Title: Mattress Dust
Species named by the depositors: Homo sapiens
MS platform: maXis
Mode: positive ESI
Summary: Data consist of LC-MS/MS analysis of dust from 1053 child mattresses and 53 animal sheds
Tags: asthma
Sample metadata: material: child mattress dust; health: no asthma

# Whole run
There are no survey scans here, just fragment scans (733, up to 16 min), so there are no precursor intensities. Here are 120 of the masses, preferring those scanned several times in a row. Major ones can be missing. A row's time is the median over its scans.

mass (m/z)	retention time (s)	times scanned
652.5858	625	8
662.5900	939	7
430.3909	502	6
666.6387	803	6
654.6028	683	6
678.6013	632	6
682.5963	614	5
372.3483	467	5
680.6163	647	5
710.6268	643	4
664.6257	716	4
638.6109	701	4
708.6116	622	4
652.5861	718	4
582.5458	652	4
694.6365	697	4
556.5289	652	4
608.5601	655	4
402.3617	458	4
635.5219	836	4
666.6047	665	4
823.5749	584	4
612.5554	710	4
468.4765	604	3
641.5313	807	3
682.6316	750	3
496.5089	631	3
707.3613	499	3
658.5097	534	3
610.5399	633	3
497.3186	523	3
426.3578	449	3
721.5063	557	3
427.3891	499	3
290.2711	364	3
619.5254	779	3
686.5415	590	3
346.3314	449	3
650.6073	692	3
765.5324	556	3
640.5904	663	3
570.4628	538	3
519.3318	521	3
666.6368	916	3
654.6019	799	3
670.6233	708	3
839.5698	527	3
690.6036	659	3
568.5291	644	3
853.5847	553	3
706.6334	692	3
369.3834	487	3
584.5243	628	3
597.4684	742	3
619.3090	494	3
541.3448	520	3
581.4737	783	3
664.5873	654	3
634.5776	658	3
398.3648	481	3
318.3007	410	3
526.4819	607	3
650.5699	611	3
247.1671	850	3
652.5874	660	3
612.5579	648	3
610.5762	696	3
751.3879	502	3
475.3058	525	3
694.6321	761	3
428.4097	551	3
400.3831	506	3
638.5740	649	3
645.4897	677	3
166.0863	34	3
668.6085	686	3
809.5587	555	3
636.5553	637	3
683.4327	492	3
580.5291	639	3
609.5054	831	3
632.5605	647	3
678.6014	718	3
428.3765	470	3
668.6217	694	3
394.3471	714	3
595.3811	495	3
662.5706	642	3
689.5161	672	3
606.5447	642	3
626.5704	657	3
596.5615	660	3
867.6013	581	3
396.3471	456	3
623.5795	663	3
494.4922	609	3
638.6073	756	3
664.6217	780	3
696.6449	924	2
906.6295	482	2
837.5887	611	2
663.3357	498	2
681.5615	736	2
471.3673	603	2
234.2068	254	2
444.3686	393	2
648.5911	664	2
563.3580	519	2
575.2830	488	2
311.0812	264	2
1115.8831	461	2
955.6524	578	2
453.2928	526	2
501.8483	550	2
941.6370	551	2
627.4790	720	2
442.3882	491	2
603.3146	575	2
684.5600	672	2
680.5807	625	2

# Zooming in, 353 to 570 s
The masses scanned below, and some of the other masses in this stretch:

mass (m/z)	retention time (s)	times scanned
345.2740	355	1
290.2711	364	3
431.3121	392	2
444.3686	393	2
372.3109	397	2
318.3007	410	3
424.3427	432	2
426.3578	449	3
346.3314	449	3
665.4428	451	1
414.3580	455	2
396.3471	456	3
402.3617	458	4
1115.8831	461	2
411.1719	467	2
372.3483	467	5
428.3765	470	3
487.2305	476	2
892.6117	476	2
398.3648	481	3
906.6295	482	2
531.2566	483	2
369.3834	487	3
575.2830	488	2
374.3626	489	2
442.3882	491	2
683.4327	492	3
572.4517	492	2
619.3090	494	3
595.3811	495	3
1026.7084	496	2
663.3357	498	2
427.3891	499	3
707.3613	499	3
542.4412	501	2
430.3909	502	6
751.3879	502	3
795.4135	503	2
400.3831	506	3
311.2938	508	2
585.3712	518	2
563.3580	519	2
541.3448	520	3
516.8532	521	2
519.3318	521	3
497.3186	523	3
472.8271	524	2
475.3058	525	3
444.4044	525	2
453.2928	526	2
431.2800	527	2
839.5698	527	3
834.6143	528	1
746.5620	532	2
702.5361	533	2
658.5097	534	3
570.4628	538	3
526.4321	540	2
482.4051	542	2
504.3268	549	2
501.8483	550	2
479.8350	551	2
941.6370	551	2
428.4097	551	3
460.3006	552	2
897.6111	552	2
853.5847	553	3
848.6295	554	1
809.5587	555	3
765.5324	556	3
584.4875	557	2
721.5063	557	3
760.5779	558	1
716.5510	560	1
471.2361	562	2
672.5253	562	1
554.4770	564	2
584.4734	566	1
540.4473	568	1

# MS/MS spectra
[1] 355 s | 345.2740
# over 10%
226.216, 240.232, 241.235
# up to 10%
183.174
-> Ion formula probably C18H37N2O4+. Confidence 0.52.
Assigned peaks: 240.232 C15H30NO+ (C3H7NO3 lost) | 226.216 C14H28NO+ (C4H9NO3 lost) | 183.174 C12H23O+ (C6H14N2O3 lost)

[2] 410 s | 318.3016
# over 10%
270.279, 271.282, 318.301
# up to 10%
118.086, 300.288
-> The ion is C18H40NO3+. Confidence 0.99.
Candidates for C18H39NO3 [M+H]+, with the chance of each: N,N-bis(2-hydroxyethyl)tetradecan-1-amine oxide, CCCCCCCCCCCCCC[N+]([O-])(CCO)CCO (27%) | not listed (73%)
Assigned peaks: 318.301 C18H40NO3+ precursor | 300.288 C18H38NO2+ (H2O lost) | 270.279 C17H36NO+ (CH4O2 lost) | 118.086 C5H12NO2+

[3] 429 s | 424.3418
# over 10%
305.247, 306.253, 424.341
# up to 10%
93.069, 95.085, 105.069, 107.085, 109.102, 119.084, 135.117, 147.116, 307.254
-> The ion is C25H46NO4+. Confidence 0.98.
Assigned peaks: 424.341 C25H46NO4+ precursor | 305.247 C20H33O2+ (C5H13NO2 lost) | 147.116 C11H15+ | 135.117 C10H15+ | 119.084 C9H11+ | 109.102 C8H13+ | 107.085 C8H11+ | 105.069 C8H9+ | 95.085 C7H11+ | 93.069 C7H9+

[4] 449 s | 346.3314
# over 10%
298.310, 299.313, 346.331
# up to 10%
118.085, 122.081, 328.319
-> The ion is C20H44NO3+. Confidence 1.00. Class: Organonitrogen compounds.
Candidates for C20H44NO3 [M]+, with the chance of each: CCCCCCCCCCCCCCCC[N+](O)(CCO)CCO (in silico) (18%) | not listed (82%)
Assigned peaks: 346.331 C20H44NO3+ precursor | 328.319 C20H42NO2+ (H2O lost) | 298.310 C19H40NO+ (CH4O2 lost) | 122.081 C4H12NO3+ | 118.085 C5H12NO2+

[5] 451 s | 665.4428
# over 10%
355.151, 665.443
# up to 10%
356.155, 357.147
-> Ion formula probably C34H65O12+. Another ion of the same compound would help confirm this. Confidence 0.71.

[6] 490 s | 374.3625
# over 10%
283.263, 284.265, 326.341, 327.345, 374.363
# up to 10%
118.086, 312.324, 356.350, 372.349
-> Tentatively N,N-bis(2-hydroxyethyl)octadecan-1-amine oxide, CCCCCCCCCCCCCCCCCC[N+]([O-])(CCO)CCO or a related isomer (C22H47NO3, [M+H]+). Confidence 0.61. Class: Organonitrogen compounds.
Assigned peaks: 374.363 C22H48NO3+ precursor | 356.350 C22H46NO2+ (H2O lost) | 326.341 C21H44NO+ (CH4O2 lost) | 312.324 C20H42NO+ (C2H6O2 lost) | 118.086 C5H12NO2+

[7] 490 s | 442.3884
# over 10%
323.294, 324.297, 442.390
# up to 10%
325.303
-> Ion formula probably C26H52NO4+. Another ion of the same compound would help confirm this. Confidence 0.65.
Assigned peaks: 442.390 C26H52NO4+ precursor | 323.294 C21H39O2+ (C5H13NO2 lost)

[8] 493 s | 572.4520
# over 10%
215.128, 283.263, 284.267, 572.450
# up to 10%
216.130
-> Ion formula probably C32H62NO7+. Confidence 0.67.
Candidates for C32H62NO7 [M]+, with the chance of each: CCCCCCCCCCCCCCCC(=O)OCC[N+](C)(CCO)CCOC(=O)CCCCCCCC(=O)O (in silico) (14%) | not listed (86%)
Assigned peaks: 572.450 C32H62NO7+ precursor | 215.128 C11H19O4+

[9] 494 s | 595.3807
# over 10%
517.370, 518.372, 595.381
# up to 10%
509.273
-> The ion is C31H56NaO9+. Another ion of the same compound would help confirm this.

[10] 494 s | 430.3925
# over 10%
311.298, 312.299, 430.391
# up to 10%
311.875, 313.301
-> Tentatively bis(2-hydroxyethyl)-methyl-(2-octadecanoyloxyethyl)azanium, CCCCCCCCCCCCCCCCCC(=O)OCC[N+](C)(CCO)CCO or a related isomer (C25H52NO4, [M]+). Confidence 0.61.
Assigned peaks: 430.391 C25H52NO4+ precursor | 311.298 C20H39O2+ (C5H13NO2 lost)

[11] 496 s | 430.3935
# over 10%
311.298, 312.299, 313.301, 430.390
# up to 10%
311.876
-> Tentatively bis(2-hydroxyethyl)-methyl-(2-octadecanoyloxyethyl)azanium, CCCCCCCCCCCCCCCCCC(=O)OCC[N+](C)(CCO)CCO or a related isomer (C25H52NO4, [M]+). Confidence 0.61.
Assigned peaks: 430.390 C25H52NO4+ precursor | 311.298 C20H39O2+ (C5H13NO2 lost)

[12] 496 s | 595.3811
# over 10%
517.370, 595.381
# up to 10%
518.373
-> The ion is C31H56NaO9+. Another ion of the same compound would help confirm this.

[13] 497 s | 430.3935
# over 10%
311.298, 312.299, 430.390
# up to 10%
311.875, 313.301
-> Tentatively bis(2-hydroxyethyl)-methyl-(2-octadecanoyloxyethyl)azanium, CCCCCCCCCCCCCCCCCC(=O)OCC[N+](C)(CCO)CCO or a related isomer (C25H52NO4, [M]+). Confidence 0.61.
Assigned peaks: 430.390 C25H52NO4+ precursor | 311.298 C20H39O2+ (C5H13NO2 lost)

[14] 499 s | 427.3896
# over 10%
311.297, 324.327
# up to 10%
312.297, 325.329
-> Tentatively carboxymethyl-dimethyl-[3-(octadecanoylamino)propyl]azanium, CCCCCCCCCCCCCCCCCC(=O)NCCC[N+](C)(C)CC(=O)[O-] or a related isomer (C25H50N2O3, [M+H]+). Confidence 0.53.
Assigned peaks: 324.327 C21H42NO+ (C4H9NO2 lost) | 311.297 C20H39O2+ (C5H12N2O lost)

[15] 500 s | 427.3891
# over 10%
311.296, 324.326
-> Tentatively carboxymethyl-dimethyl-[3-(octadecanoylamino)propyl]azanium, CCCCCCCCCCCCCCCCCC(=O)NCCC[N+](C)(C)CC(=O)[O-] or a related isomer (C25H50N2O3, [M+H]+). Confidence 0.52.
Assigned peaks: 324.326 C21H42NO+ (C4H9NO2 lost) | 311.296 C20H39O2+ (C5H12N2O lost)

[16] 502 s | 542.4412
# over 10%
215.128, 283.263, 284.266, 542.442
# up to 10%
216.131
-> Ion formula probably C31H60NO6+. Confidence 0.67.
Candidates for C31H60NO6 [M]+, with the chance of each: CCCCCCCCCCCCCCCC(=O)OCC[N+](C)(C)CCOC(=O)CCCCCCCC(=O)O (in silico) (15%) | not listed (85%)
Assigned peaks: 542.442 C31H60NO6+ precursor | 215.128 C11H19O4+

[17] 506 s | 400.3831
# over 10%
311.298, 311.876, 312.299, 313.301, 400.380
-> The ion is C24H50NO3+. Much of the strong signal is not assigned to this ion.

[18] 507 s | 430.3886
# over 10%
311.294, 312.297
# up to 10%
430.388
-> Tentatively bis(2-hydroxyethyl)-methyl-(2-octadecanoyloxyethyl)azanium, CCCCCCCCCCCCCCCCCC(=O)OCC[N+](C)(CCO)CCO or a related isomer (C25H52NO4, [M]+). Confidence 0.62.
Assigned peaks: 430.388 C25H52NO4+ precursor | 311.294 C20H39O2+ (C5H13NO2 lost)

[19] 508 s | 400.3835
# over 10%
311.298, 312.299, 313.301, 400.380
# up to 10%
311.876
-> The ion is C24H50NO3+.

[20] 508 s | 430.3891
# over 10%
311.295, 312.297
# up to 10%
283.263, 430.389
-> Tentatively bis(2-hydroxyethyl)-methyl-(2-octadecanoyloxyethyl)azanium, CCCCCCCCCCCCCCCCCC(=O)OCC[N+](C)(CCO)CCO or a related isomer (C25H52NO4, [M]+). Confidence 0.62.
Assigned peaks: 430.389 C25H52NO4+ precursor | 311.295 C20H39O2+ (C5H13NO2 lost)

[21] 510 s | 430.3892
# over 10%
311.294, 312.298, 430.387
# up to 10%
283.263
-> Tentatively bis(2-hydroxyethyl)-methyl-(2-octadecanoyloxyethyl)azanium, CCCCCCCCCCCCCCCCCC(=O)OCC[N+](C)(CCO)CCO or a related isomer (C25H52NO4, [M]+). Confidence 0.61.
Assigned peaks: 430.387 C25H52NO4+ precursor | 311.294 C20H39O2+ (C5H13NO2 lost)

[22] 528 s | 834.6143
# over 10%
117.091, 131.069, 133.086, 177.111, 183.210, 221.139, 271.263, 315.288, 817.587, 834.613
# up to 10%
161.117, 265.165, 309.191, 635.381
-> Likely formula C41H84O15 ([M+NH4]+, ion C41H88NO15+). Confidence 0.93. Class: Organooxygen compounds.
Candidates for C41H84O15 [M+NH4]+, with the chance of each: CCCCCCCCCCCCCOCCOCCOCCOCCOCCOCCOCCOCCOCCOCCOCCOCCOCCOCCO (21%) | CC(C)CCCCCCCCCCOCCOCCOCCOCCOCCOCCOCCOCCOCCOCCOCCOCCOCCOCCO (5%) | not listed (74%)
Assigned peaks: 834.613 C41H88NO15+ precursor | 817.587 C41H85O15+ (NH3 lost) | 635.381 C28H59O15+ (C13H29N lost) | 315.288 C19H39O3+ | 309.191 C14H29O7+ | 271.263 C17H35O2+ | 265.165 C12H25O6+ | 221.139 C10H21O5+ | 183.210 C13H27+ | 177.111 C8H17O4+ | 161.117 C8H17O3+ | 133.086 C6H13O3+ | 131.069 C6H11O3+ | 117.091 C6H13O2+

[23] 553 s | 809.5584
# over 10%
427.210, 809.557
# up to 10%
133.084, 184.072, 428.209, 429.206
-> Likely formula C40H82O14 ([M+Na]+, ion C40H82NaO14+). Another ion of the same compound would help confirm this. Confidence 0.80.
Assigned peaks: 809.557 C40H82NaO14+ precursor | 133.084 C6H13O3+

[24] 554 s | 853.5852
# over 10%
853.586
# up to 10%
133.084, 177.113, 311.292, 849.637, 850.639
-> Likely formula C42H86O15 ([M+Na]+, ion C42H86NaO15+). Another ion of the same compound would help confirm this. Confidence 0.90.
Assigned peaks: 853.586 C42H86NaO15+ precursor | 311.292 C20H39O2+ | 177.113 C8H17O4+ | 133.084 C6H13O3+

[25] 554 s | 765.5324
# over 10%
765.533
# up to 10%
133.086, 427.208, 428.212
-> The ion is C38H78NaO13+. Another ion of the same compound would help confirm this.

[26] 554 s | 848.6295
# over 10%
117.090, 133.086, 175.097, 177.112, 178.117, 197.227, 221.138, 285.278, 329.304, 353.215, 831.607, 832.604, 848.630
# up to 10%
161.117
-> Appears at about the same time as scan 24, and together they fit one molecule, C42H86O15, as [M+Na]+ there and [M+NH4]+ here. Tentatively CCCCCCCCCCCCCCOCCOCCOCCOCCOCCOCCOCCOCCOCCOCCOCCOCCOCCOCCO or a related isomer (C42H86O15, [M+NH4]+). Confidence 0.51. Class: Organooxygen compounds.
Candidates for C42H86O15 [M+NH4]+, with the chance of each: CCCCCCCCCCCCCCOCCOCCOCCOCCOCCOCCOCCOCCOCCOCCOCCOCCOCCOCCO (38%) | not listed (62%)
Assigned peaks: 848.630 C42H90NO15+ precursor | 832.604 C41H86NO15+ (CH4 lost) | 831.607 C42H87O15+ (NH3 lost) | 329.304 C20H41O3+ | 285.278 C18H37O2+ | 221.138 C10H21O5+ | 197.227 C14H29+ | 177.112 C8H17O4+ | 175.097 C8H15O4+ | 161.117 C8H17O3+ | 133.086 C6H13O3+ | 117.090 C6H13O2+

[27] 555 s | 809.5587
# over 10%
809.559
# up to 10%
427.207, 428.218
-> Likely formula C40H82O14 ([M+Na]+, ion C40H82NaO14+). Confidence 0.83. Class: Organooxygen compounds. Another ion of the same compound would help confirm this.

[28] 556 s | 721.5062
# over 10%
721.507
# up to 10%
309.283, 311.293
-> Likely formula C36H74O12 ([M+Na]+, ion C36H74NaO12+). Another ion of the same compound would help confirm this. Confidence 0.81.
Assigned peaks: 721.507 C36H74NaO12+ precursor | 311.293 C20H39O2+

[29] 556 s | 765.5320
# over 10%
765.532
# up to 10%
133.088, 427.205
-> The ion is C38H78NaO13+. Another ion of the same compound would help confirm this.

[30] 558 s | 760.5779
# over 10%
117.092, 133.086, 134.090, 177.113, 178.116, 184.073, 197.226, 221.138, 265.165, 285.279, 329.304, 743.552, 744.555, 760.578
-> Tentatively CCCCCCCCCCCCCCOCCOCCOCCOCCOCCOCCOCCOCCOCCOCCOCCOCCO or a related isomer (C38H78O13, [M+NH4]+). Confidence 0.51. Class: Organooxygen compounds.
Candidates for C38H78O13 [M+NH4]+, with the chance of each: CCCCCCCCCCCCCCOCCOCCOCCOCCOCCOCCOCCOCCOCCOCCOCCOCCO (38%) | not listed (62%)
Assigned peaks: 760.578 C38H82NO13+ precursor | 744.555 C37H78NO13+ (CH4 lost) | 743.552 C38H79O13+ (NH3 lost) | 329.304 C20H41O3+ | 285.279 C18H37O2+ | 265.165 C12H25O6+ | 221.138 C10H21O5+ | 197.226 C14H29+ | 177.113 C8H17O4+ | 133.086 C6H13O3+ | 117.092 C6H13O2+

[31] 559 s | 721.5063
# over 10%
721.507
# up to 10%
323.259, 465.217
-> Ion formula probably C36H74NaO12+. Another ion of the same compound would help confirm this.

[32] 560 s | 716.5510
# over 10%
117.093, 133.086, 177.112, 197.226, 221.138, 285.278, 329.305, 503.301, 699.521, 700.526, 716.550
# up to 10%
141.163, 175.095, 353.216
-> Comes out with scan 28, and together they fit one molecule, C36H74O12, as [M+Na]+ there and [M+NH4]+ here. That would make the ion C36H78NO12+.
Candidates for C36H74O12 [M+NH4]+, with the chance of each: CCCCCCCCCCCCCCOCCOCCOCCOCCOCCOCCOCCOCCOCCOCCOCCO (43%) | not listed (57%)
Assigned peaks: 716.550 C36H78NO12+ precursor | 699.521 C36H75O12+ (NH3 lost) | 503.301 C22H47O12+ | 353.216 C16H33O8+ | 329.305 C20H41O3+ | 285.278 C18H37O2+ | 221.138 C10H21O5+ | 197.226 C14H29+ | 177.112 C8H17O4+ | 175.095 C8H15O4+ | 141.163 C10H21+ | 133.086 C6H13O3+ | 117.093 C6H13O2+

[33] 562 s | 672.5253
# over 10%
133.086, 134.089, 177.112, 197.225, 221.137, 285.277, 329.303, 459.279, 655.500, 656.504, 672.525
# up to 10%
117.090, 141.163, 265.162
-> Tentatively CCCCCCCCCCCCCCOCCOCCOCCOCCOCCOCCOCCOCCOCCOCCO or a related isomer (C34H70O11, [M+NH4]+). Confidence 0.51. Class: Organooxygen compounds.
Assigned peaks: 672.525 C34H74NO11+ precursor | 655.500 C34H71O11+ (NH3 lost) | 459.279 C20H43O11+ | 329.303 C20H41O3+ | 285.277 C18H37O2+ | 265.162 C12H25O6+ | 221.137 C10H21O5+ | 197.225 C14H29+ | 177.112 C8H17O4+ | 141.163 C10H21+ | 133.086 C6H13O3+ | 117.090 C6H13O2+

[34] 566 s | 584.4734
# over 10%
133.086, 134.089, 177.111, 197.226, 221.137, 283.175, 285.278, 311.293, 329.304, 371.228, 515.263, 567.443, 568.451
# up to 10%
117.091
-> Tentatively CCCCCCCCCCCCCCOCCOCCOCCOCCOCCOCCOCCOCCO or a related isomer (C30H62O9, [M+NH4]+). Confidence 0.51. Class: Organooxygen compounds.
Assigned peaks: 567.443 C30H63O9+ (NH3 lost) | 371.228 C16H35O9+ | 311.293 C20H39O2+ | 285.278 C18H37O2+ | 283.175 C12H27O7+ | 221.137 C10H21O5+ | 197.226 C14H29+ | 177.111 C8H17O4+ | 133.086 C6H13O3+ | 117.091 C6H13O2+

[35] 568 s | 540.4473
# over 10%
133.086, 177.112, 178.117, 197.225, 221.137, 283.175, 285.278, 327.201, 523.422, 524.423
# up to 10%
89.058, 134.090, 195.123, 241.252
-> Likely formula C28H58O8 ([M+NH4]+, ion C28H62NO8+). A better scan would help confirm this. Confidence 0.85.
Candidates for C28H58O8 [M+NH4]+, with the chance of each: CCCCCCCCCCCCCCOCCOCCOCCOCCOCCOCCOCCO (39%) | not listed (61%)
Assigned peaks: 523.422 C28H59O8+ (NH3 lost) | 327.201 C14H31O8+ | 285.278 C18H37O2+ | 283.175 C12H27O7+ | 241.252 C16H33O+ | 197.225 C14H29+ | 195.123 C8H19O5+

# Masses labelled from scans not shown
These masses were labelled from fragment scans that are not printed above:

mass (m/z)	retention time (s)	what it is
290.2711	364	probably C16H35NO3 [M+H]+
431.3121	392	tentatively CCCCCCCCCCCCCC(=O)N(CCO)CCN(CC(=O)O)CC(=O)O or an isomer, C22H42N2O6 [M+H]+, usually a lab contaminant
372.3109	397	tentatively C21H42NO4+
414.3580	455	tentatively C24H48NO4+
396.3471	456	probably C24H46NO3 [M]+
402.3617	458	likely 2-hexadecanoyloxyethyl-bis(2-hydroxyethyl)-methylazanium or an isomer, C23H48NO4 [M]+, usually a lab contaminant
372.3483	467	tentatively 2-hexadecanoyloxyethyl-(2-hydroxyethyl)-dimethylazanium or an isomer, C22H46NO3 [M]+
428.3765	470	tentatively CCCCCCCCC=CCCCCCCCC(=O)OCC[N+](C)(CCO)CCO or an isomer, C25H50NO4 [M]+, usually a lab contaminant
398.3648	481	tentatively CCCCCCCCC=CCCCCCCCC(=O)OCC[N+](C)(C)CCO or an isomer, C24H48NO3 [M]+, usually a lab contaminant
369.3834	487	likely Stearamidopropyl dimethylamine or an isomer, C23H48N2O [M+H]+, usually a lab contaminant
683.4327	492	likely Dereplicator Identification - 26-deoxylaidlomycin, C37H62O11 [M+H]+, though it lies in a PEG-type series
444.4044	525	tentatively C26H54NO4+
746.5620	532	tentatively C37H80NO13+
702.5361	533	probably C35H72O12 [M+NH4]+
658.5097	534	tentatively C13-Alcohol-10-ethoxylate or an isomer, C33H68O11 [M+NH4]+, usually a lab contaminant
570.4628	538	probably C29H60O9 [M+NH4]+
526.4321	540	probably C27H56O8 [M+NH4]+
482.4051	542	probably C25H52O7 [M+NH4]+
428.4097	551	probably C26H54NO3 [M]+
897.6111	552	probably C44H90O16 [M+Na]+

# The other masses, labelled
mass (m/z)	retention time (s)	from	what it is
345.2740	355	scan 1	tentatively C18H37N2O4+
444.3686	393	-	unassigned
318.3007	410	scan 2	C18H40NO3+
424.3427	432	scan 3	C25H46NO4+
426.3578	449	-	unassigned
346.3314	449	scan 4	C20H44NO3+
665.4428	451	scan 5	tentatively C34H65O12+
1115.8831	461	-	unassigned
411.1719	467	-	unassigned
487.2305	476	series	likely an ethoxylated polymer, one of a series with steps of C2H4O
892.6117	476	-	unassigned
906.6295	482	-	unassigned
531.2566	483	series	likely an ethoxylated polymer, one of a series with steps of C2H4O
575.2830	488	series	likely an ethoxylated polymer, one of a series with steps of C2H4O
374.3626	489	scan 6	tentatively N,N-bis(2-hydroxyethyl)octadecan-1-amine oxide or an isomer, C22H47NO3 [M+H]+, usually a lab contaminant
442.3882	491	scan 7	tentatively C26H52NO4+
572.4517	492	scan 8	tentatively C32H62NO7+
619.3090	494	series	likely an ethoxylated polymer, one of a series with steps of C2H4O
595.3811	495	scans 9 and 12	probably C31H56NaO9+, in a PEG-type series, so probably a contaminant
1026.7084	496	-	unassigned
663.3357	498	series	likely an ethoxylated polymer, one of a series with steps of C2H4O
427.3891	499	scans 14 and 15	tentatively carboxymethyl-dimethyl-[3-(octadecanoylamino)propyl]azanium or an isomer, C25H50N2O3 [M+H]+, usually a lab contaminant
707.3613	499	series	likely an ethoxylated polymer, one of a series with steps of C2H4O
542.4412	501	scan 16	tentatively C31H60NO6+
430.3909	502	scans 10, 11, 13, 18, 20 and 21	tentatively bis(2-hydroxyethyl)-methyl-(2-octadecanoyloxyethyl)azanium or an isomer, C25H52NO4 [M]+, usually a lab contaminant
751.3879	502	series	likely an ethoxylated polymer, one of a series with steps of C2H4O
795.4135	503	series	likely an ethoxylated polymer, one of a series with steps of C2H4O
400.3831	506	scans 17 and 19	probably C24H50NO3+ (the spectrum may be mixed)
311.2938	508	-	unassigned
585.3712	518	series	likely an ethoxylated polymer, one of a series with steps of C2H4O
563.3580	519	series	likely an ethoxylated polymer, one of a series with steps of C2H4O
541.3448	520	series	likely an ethoxylated polymer, one of a series with steps of C2H4O
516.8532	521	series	likely an ethoxylated polymer, one of a series with steps of C2H4O
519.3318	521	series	likely an ethoxylated polymer, one of a series with steps of C2H4O
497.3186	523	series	likely an ethoxylated polymer, one of a series with steps of C2H4O
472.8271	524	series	likely an ethoxylated polymer, one of a series with steps of C2H4O
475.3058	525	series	likely an ethoxylated polymer, one of a series with steps of C2H4O
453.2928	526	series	likely an ethoxylated polymer, one of a series with steps of C2H4O
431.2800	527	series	likely an ethoxylated polymer, one of a series with steps of C2H4O
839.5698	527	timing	probably [M+Na]+ of the molecule that gives 834.6143 (C41H84O15)
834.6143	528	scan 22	probably C41H84O15 [M+NH4]+
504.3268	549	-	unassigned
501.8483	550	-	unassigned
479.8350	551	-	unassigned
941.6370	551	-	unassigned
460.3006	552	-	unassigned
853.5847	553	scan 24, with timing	probably [M+Na]+ of the molecule that gives 848.6295 (C42H86O15), usually a lab contaminant
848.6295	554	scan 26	tentatively CCCCCCCCCCCCCCOCCOCCOCCOCCOCCOCCOCCOCCOCCOCCOCCOCCOCCOCCO or an isomer, C42H86O15 [M+NH4]+, usually a lab contaminant
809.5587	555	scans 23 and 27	probably C40H82O14 [M+Na]+
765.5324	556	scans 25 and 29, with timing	probably [M+Na]+ of the molecule that gives 760.5779 (C38H78O13), usually a lab contaminant
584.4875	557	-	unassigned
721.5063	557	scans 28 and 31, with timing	probably [M+Na]+ of the molecule that gives 716.5510 (C36H74O12), in a PEG-type series, so probably a contaminant
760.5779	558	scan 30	tentatively CCCCCCCCCCCCCCOCCOCCOCCOCCOCCOCCOCCOCCOCCOCCOCCOCCO or an isomer, C38H78O13 [M+NH4]+, usually a lab contaminant
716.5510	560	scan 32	probably C36H74O12 [M+NH4]+, in a PEG-type series, so probably a contaminant
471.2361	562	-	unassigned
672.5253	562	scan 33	tentatively CCCCCCCCCCCCCCOCCOCCOCCOCCOCCOCCOCCOCCOCCOCCO or an isomer, C34H70O11 [M+NH4]+, usually a lab contaminant
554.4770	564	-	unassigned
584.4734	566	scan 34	tentatively CCCCCCCCCCCCCCOCCOCCOCCOCCOCCOCCOCCOCCO or an isomer, C30H62O9 [M+NH4]+, usually a lab contaminant
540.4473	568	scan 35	probably C28H58O8 [M+NH4]+, in a PEG-type series, so probably a contaminant

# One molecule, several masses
- At 528 s, 2 masses probably come from one molecule, C41H84O15: 834.6143 [M+NH4]+ and 839.5698 [M+Na]+.
- At 554 s, 2 masses probably come from one molecule, tentatively CCCCCCCCCCCCCCOCCOCCOCCOCCOCCOCCOCCOCCOCCOCCOCCOCCOCCOCCO or an isomer (C42H86O15), usually a lab contaminant: 848.6295 [M+NH4]+ and 853.5847 [M+Na]+.
- At 558 s, 2 masses probably come from one molecule, tentatively CCCCCCCCCCCCCCOCCOCCOCCOCCOCCOCCOCCOCCOCCOCCOCCOCCO or an isomer (C38H78O13), usually a lab contaminant: 760.5779 [M+NH4]+ and 765.5324 [M+Na]+.
- At 560 s, 2 masses probably come from one molecule, C36H74O12, in a PEG-type series, so probably a contaminant: 716.5510 [M+NH4]+ and 721.5063 [M+Na]+.